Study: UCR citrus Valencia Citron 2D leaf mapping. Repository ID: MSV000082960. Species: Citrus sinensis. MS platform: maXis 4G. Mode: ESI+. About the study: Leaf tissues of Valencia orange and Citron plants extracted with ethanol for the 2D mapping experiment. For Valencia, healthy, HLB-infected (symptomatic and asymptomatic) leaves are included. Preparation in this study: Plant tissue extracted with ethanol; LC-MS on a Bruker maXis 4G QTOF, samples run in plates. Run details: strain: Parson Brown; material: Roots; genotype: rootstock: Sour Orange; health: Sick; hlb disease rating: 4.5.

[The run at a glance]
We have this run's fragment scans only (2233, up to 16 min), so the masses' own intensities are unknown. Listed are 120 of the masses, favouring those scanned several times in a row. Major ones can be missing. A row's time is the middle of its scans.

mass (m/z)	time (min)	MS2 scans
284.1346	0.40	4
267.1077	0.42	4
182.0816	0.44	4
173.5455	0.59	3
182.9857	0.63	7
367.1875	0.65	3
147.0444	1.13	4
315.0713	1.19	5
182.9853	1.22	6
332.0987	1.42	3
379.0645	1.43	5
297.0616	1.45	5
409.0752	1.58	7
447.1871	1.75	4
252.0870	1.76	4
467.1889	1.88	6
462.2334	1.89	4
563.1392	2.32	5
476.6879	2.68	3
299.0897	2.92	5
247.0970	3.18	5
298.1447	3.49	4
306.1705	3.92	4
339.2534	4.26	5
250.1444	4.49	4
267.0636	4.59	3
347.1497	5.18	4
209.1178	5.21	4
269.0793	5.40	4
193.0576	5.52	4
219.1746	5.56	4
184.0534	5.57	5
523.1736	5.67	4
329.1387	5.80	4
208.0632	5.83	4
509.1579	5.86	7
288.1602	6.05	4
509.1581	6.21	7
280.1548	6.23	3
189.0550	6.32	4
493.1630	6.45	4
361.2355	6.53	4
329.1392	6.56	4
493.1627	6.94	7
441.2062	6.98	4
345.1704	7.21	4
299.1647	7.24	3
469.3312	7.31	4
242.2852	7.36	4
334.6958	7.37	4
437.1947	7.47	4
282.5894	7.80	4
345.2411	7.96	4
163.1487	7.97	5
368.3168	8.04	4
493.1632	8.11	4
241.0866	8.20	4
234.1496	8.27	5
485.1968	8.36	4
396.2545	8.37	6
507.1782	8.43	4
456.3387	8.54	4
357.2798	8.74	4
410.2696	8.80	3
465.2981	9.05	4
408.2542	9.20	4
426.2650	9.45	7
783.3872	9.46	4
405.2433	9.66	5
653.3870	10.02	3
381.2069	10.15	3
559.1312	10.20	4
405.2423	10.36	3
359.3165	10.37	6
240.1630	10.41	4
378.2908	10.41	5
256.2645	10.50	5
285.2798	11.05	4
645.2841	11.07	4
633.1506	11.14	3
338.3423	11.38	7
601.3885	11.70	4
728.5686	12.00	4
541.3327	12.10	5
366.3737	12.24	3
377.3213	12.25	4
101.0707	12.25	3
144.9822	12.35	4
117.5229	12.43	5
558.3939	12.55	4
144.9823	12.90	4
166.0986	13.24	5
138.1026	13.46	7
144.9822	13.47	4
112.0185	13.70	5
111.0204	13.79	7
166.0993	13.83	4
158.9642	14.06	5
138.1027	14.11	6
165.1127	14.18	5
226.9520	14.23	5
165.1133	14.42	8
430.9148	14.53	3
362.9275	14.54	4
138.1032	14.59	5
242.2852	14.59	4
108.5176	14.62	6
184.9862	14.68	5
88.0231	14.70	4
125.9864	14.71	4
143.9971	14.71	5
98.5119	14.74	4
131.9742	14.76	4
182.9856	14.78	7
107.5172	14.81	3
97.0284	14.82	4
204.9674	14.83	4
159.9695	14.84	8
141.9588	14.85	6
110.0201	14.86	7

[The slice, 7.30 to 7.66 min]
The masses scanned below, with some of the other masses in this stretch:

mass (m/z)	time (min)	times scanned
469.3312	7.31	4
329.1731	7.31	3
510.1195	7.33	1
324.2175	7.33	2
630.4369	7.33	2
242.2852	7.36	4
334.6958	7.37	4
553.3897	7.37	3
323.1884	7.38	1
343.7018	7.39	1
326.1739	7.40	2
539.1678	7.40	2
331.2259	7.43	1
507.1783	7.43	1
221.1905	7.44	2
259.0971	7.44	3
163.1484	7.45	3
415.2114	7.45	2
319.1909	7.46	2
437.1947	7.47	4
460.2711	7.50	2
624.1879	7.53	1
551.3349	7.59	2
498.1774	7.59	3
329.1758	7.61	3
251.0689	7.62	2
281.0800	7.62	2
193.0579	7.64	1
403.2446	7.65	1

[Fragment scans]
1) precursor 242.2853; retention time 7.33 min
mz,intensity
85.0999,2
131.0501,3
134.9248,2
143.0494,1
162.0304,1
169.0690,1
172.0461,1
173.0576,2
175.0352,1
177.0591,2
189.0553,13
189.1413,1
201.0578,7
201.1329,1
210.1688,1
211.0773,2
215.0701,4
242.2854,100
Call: Ion formula C16H36N+; adduct and structure open. A better scan would help confirm this.

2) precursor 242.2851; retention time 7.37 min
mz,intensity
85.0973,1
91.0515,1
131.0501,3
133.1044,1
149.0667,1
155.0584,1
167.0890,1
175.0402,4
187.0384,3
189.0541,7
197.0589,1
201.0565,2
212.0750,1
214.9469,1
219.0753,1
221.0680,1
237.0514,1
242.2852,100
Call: Ion formula C16H36N+; adduct and structure open. A better scan would help confirm this.

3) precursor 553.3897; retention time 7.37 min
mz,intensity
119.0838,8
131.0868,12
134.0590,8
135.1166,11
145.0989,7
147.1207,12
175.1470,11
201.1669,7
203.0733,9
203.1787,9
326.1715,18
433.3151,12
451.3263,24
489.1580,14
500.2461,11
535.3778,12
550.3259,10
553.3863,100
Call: Best ion formula, uncertain: C35H53O5+. A better scan would help confirm this.

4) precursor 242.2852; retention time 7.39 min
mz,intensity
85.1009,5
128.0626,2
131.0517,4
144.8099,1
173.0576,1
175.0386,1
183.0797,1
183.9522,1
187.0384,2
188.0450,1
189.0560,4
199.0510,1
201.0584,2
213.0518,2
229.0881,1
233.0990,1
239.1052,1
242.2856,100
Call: Best ion formula, uncertain: C16H36N+.

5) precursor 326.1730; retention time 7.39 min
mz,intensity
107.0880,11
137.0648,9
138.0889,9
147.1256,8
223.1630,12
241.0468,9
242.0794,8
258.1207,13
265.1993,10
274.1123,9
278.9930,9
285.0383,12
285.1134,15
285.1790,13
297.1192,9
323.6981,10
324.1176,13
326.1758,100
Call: Best ion formula, uncertain: C20H24NO3+. A better scan would help confirm this. Some main peaks are unassigned, so the spectrum may be mixed.

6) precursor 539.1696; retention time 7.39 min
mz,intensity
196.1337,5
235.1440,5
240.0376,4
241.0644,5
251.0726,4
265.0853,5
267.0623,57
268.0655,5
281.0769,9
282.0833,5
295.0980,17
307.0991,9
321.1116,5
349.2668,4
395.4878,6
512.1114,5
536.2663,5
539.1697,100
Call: Ion C30H28NaO8+, likely [M+Na]+ of C30H28O8; structure open. A better scan would help confirm this.
Peak assignments: 539.1697 C30H28NaO8+ (precursor); 307.0991 C19H15O4+; 295.0980 C18H15O4+; 281.0769 C15H14NaO4+; 267.0623 C14H12NaO4+

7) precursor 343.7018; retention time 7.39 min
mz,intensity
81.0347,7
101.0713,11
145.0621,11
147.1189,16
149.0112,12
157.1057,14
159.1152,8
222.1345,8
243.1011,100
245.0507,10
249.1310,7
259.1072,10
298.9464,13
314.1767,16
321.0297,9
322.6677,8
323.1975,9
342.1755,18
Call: Small ions: 101.0713 C4H9N2O+, 81.0347 C5H5O+.

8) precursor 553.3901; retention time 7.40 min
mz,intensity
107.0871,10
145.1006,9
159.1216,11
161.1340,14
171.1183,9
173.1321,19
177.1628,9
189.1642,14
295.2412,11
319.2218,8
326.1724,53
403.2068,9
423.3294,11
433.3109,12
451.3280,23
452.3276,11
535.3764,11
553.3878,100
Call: Best ion formula, uncertain: C35H53O5+. A better scan would help confirm this.

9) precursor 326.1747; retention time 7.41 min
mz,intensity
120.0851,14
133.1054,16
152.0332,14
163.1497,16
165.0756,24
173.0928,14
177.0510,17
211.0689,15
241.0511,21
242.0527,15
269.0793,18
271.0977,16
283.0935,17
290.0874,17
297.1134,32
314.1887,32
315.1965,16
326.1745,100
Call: Best ion formula, uncertain: C20H24NO3+. A better scan would help confirm this. Some main peaks are unassigned, so the spectrum may be mixed.

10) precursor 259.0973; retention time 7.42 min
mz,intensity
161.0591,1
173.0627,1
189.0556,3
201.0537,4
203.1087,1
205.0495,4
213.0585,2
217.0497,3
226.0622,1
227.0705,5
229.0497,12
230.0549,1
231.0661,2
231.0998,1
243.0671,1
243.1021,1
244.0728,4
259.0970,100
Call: Ion C15H15O4+, likely [M+H]+ of C15H14O4; structure open. Class: Coumarins and derivatives.
Peak assignments: 259.0970 C15H15O4+ (precursor); 243.0671 C14H11O4+ (loss of CH4); 231.0661 C13H11O4+ (loss of C2H4); 229.0497 C13H9O4+ (loss of C2H6); 227.0705 C14H11O3+ (loss of CH4O); 217.0497 C12H9O4+ (loss of C3H6); 205.0495 C11H9O4+ (loss of C4H6); 203.1087 C13H15O2+ (loss of C2O2); 201.0537 C12H9O3+ (loss of C3H6O); 189.0556 C11H9O3+ (loss of C4H6O); 161.0591 C10H9O2+ (loss of C5H6O2)

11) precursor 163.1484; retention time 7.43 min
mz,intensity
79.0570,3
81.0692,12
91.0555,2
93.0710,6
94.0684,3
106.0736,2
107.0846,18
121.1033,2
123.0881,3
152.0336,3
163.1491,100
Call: Ion formula C12H19+; adduct and structure open.
Peak assignments: 163.1491 C12H19+ (precursor); 107.0846 C8H11+ (loss of C4H8); 93.0710 C7H9+ (loss of C5H10); 91.0555 C7H7+ (loss of C5H12); 81.0692 C6H9+ (loss of C6H10)

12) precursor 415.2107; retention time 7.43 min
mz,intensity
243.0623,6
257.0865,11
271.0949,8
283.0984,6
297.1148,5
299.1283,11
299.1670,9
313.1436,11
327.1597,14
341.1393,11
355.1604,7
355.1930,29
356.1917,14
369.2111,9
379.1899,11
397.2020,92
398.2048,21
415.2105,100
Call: Ion formula C24H31O6+; adduct and structure open.
Peak assignments: 415.2105 C24H31O6+ (precursor); 397.2020 C24H29O5+ (loss of H2O); 379.1899 C24H27O4+ (loss of 2 H2O); 355.1930 C22H27O4+ (loss of C2H4O2); 341.1393 C20H21O5+ (loss of C4H10O); 327.1597 C20H23O4+ (loss of C4H8O2); 313.1436 C19H21O4+; 299.1670 C19H23O3+; 299.1283 C18H19O4+; 297.1148 C18H17O4+; 283.0984 C17H15O4+; 271.0949 C16H15O4+

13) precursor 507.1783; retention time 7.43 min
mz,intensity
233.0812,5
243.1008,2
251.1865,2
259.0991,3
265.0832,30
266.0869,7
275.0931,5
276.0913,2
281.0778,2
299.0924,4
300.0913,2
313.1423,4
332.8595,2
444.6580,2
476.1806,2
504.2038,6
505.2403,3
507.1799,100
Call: Best ion formula, uncertain: C30H28NaO6+. A better scan would help confirm this.
Peak assignments: 507.1799 C30H28NaO6+ (precursor); 281.0778 C15H14NaO4+; 275.0931 C15H15O5+; 265.0832 C15H14NaO3+; 259.0991 C15H15O4+

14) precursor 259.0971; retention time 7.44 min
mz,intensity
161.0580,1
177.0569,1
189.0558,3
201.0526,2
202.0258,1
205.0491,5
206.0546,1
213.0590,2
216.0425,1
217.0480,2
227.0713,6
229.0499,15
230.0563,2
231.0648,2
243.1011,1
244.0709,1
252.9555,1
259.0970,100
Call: Ion C15H15O4+, likely [M+H]+ of C15H14O4; structure open. Class: Coumarins and derivatives.
Chance of each structure for C15H14O4 [M+H]+: Xanthoxyletin, COc1c2c(cc3oc(=O)ccc13)OC(C)(C)C=C2 24%; 5-Methoxyseselin, COc1cc2c(c3oc(=O)ccc13)C=CC(C)(C)O2 7%; none of these 69%
Peak assignments: 259.0970 C15H15O4+ (precursor); 231.0648 C13H11O4+ (loss of C2H4); 229.0499 C13H9O4+ (loss of C2H6); 227.0713 C14H11O3+ (loss of CH4O); 205.0491 C11H9O4+ (loss of C4H6); 189.0558 C11H9O3+ (loss of C4H6O)

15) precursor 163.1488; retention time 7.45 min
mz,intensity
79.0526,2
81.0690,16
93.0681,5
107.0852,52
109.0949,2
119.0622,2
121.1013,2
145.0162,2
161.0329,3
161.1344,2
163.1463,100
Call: Candidate ion formulas, none certain: C12H19+ 0.75. Assuming C12H19+: fragments: 107.0852 C8H11+, 81.0690 C6H9+.

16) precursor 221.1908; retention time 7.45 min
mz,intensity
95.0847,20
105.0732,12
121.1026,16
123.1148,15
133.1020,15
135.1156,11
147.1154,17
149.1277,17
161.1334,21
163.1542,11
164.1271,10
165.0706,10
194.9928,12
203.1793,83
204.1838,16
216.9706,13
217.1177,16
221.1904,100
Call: Ion formula C15H25O+; adduct and structure open.

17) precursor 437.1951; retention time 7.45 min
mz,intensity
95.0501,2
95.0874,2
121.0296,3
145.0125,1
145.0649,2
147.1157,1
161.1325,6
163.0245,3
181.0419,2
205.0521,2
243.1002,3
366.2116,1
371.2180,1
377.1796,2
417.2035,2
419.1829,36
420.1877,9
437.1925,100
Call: Best ion formula, uncertain: C24H30NaO6+. This ion alone may not settle the call.
Peak assignments: 437.1925 C24H30NaO6+ (precursor); 419.1829 C24H28NaO5+ (loss of H2O); 163.0245 C5H7O6+; 161.1325 C12H17+; 145.0649 C10H9O+; 121.0296 C7H5O2+; 95.0501 C6H7O+

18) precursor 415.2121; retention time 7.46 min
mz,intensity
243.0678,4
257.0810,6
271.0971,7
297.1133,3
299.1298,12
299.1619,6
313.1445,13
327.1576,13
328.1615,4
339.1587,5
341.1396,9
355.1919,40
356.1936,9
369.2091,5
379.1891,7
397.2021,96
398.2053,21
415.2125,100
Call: Ion formula C24H31O6+; adduct and structure open.
Peak assignments: 415.2125 C24H31O6+ (precursor); 397.2021 C24H29O5+ (loss of H2O); 379.1891 C24H27O4+ (loss of 2 H2O); 369.2091 C23H29O4+ (loss of CH2O2); 355.1919 C22H27O4+ (loss of C2H4O2); 341.1396 C20H21O5+ (loss of C4H10O); 339.1587 C21H23O4+ (loss of C3H8O2); 327.1576 C20H23O4+ (loss of C4H8O2); 313.1445 C19H21O4+; 299.1298 C18H19O4+; 271.0971 C16H15O4+; 257.0810 C15H13O4+

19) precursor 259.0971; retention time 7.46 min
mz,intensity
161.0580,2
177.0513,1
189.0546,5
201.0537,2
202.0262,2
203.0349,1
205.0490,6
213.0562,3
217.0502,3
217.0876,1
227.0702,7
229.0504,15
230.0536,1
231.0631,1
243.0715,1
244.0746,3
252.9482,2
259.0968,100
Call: Ion formula C15H15O4+; adduct and structure open.
Peak assignments: 259.0968 C15H15O4+ (precursor); 229.0504 C13H9O4+ (loss of C2H6); 227.0702 C14H11O3+ (loss of CH4O); 217.0876 C13H13O3+ (loss of C2H2O); 217.0502 C12H9O4+ (loss of C3H6); 213.0562 C13H9O3+ (loss of C2H6O); 205.0490 C11H9O4+ (loss of C4H6); 203.0349 C11H7O4+ (loss of C4H8); 201.0537 C12H9O3+ (loss of C3H6O); 189.0546 C11H9O3+ (loss of C4H6O)

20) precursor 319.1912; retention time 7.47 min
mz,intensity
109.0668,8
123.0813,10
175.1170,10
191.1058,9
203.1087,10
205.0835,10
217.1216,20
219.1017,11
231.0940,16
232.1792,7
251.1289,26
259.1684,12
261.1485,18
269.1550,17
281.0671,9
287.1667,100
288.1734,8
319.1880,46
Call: Best ion formula, uncertain: C19H27O4+.
Peak assignments: 319.1880 C19H27O4+ (precursor); 287.1667 C18H23O3+ (loss of CH4O); 269.1550 C18H21O2+; 261.1485 C16H21O3+ (loss of C3H6O); 259.1684 C17H23O2+ (loss of C2H4O2); 251.1289 C14H19O4+ (loss of C5H8); 219.1017 C13H15O3+; 217.1216 C14H17O2+; 203.1087 C13H15O2+; 191.1058 C12H15O2+; 123.0813 C8H11O+

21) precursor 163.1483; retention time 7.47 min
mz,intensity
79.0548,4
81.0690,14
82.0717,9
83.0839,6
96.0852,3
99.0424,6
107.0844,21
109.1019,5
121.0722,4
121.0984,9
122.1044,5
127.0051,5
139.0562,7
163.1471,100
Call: Ion formula C12H19+; adduct and structure open.

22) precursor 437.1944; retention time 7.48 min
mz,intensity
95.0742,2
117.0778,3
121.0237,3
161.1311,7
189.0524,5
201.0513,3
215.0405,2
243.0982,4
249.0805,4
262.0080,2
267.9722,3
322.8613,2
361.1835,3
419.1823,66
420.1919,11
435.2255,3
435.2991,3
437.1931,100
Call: Ion C24H30NaO6+, likely [M+Na]+ of C24H30O6; structure open. This ion alone may not settle the call.
Peak assignments: 437.1931 C24H30NaO6+ (precursor); 419.1823 C24H28NaO5+ (loss of H2O); 361.1835 C24H25O3+; 243.0982 C13H16NaO3+; 201.0513 C10H10NaO3+; 189.0524 C9H10NaO3+

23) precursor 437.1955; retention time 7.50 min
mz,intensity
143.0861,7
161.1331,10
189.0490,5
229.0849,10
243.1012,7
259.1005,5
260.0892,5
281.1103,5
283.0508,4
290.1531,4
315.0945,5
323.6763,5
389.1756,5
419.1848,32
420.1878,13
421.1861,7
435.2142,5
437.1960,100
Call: Best ion formula, uncertain: C24H30NaO6+. This ion alone may not settle the call.

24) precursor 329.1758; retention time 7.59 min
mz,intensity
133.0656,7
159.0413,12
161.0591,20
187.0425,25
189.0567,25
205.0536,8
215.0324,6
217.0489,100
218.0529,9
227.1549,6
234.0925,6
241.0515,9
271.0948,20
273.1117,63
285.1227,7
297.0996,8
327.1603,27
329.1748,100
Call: Ion C20H25O4+, likely [M+H]+ of C20H24O4; structure open.
Peak assignments: 329.1748 C20H25O4+ (precursor); 273.1117 C16H17O4+ (loss of C4H8); 271.0948 C16H15O4+ (loss of C4H10); 217.0489 C12H9O4+; 189.0567 C11H9O3+; 161.0591 C10H9O2+; 133.0656 C9H9O+

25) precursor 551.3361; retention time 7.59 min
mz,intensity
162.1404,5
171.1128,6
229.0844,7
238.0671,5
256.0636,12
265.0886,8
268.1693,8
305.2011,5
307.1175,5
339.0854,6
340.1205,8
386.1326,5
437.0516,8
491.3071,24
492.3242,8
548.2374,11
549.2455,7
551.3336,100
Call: Ion formula C32H48NaO6+; adduct and structure open. A better scan would help confirm this.

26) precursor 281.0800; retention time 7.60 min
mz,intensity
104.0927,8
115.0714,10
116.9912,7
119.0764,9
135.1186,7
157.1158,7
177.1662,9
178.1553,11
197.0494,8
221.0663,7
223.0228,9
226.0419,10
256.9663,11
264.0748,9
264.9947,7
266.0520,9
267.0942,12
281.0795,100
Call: Ion formula C15H14NaO4+; adduct and structure open. This ion alone may not settle the call.

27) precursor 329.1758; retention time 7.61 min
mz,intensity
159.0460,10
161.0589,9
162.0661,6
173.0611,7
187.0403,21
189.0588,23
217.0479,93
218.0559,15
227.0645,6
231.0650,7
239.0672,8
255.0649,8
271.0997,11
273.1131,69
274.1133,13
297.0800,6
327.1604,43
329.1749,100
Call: Best ion formula, uncertain: C20H25O4+. A better scan would help confirm this.

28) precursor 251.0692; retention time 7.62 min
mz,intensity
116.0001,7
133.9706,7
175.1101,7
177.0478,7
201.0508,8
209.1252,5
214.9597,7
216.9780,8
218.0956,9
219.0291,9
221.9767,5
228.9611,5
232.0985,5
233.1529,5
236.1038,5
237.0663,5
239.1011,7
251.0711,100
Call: Ion formula C14H12NaO3+; adduct and structure open. This ion alone may not settle the call.

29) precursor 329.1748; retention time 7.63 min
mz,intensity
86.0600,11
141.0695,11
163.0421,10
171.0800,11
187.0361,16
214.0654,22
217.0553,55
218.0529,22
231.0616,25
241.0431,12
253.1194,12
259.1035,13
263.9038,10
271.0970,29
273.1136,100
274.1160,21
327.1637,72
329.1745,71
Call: Best ion formula, uncertain: C20H25O4+. Some main peaks are unassigned, so the spectrum may be mixed.

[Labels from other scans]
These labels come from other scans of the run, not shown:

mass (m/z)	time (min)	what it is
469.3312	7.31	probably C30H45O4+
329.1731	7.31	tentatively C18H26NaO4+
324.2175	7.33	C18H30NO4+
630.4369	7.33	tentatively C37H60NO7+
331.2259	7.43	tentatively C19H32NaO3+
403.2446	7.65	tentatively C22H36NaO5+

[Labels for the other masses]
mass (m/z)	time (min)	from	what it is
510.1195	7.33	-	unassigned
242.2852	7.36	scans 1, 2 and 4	probably C16H36N+
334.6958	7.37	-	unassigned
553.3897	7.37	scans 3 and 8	tentatively C35H53O5+
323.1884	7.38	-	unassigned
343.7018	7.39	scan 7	unassigned
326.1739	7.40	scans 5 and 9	tentatively C20H24NO3+ (the spectrum may be mixed)
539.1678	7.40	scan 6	probably C30H28O8 [M+Na]+
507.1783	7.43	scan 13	tentatively C30H28NaO6+
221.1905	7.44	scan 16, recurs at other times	probably C15H25O+ (perhaps background, or a peak's tail)
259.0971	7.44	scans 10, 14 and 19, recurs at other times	probably C15H14O4 [M+H]+ (perhaps background, or a peak's tail)
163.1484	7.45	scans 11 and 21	C12H19+
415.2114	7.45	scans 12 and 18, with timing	probably [M+H]+ of the molecule that gives 437.1947 (C24H30O6)
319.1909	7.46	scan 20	tentatively C19H27O4+
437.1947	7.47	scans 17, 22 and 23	probably C24H30O6 [M+Na]+
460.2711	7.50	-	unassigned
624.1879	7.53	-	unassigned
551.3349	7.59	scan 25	probably C32H48NaO6+
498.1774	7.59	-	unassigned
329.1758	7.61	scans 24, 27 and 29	probably C20H24O4 [M+H]+
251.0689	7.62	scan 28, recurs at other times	probably C14H12NaO3+ (perhaps background, or a peak's tail)
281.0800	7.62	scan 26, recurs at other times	probably C15H14NaO4+ (perhaps background, or a peak's tail)
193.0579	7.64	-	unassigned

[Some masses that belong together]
- At 7.47 min, 2 masses probably come from one molecule, C24H30O6: 437.1947 [M+Na]+ and 415.2114 [M+H]+.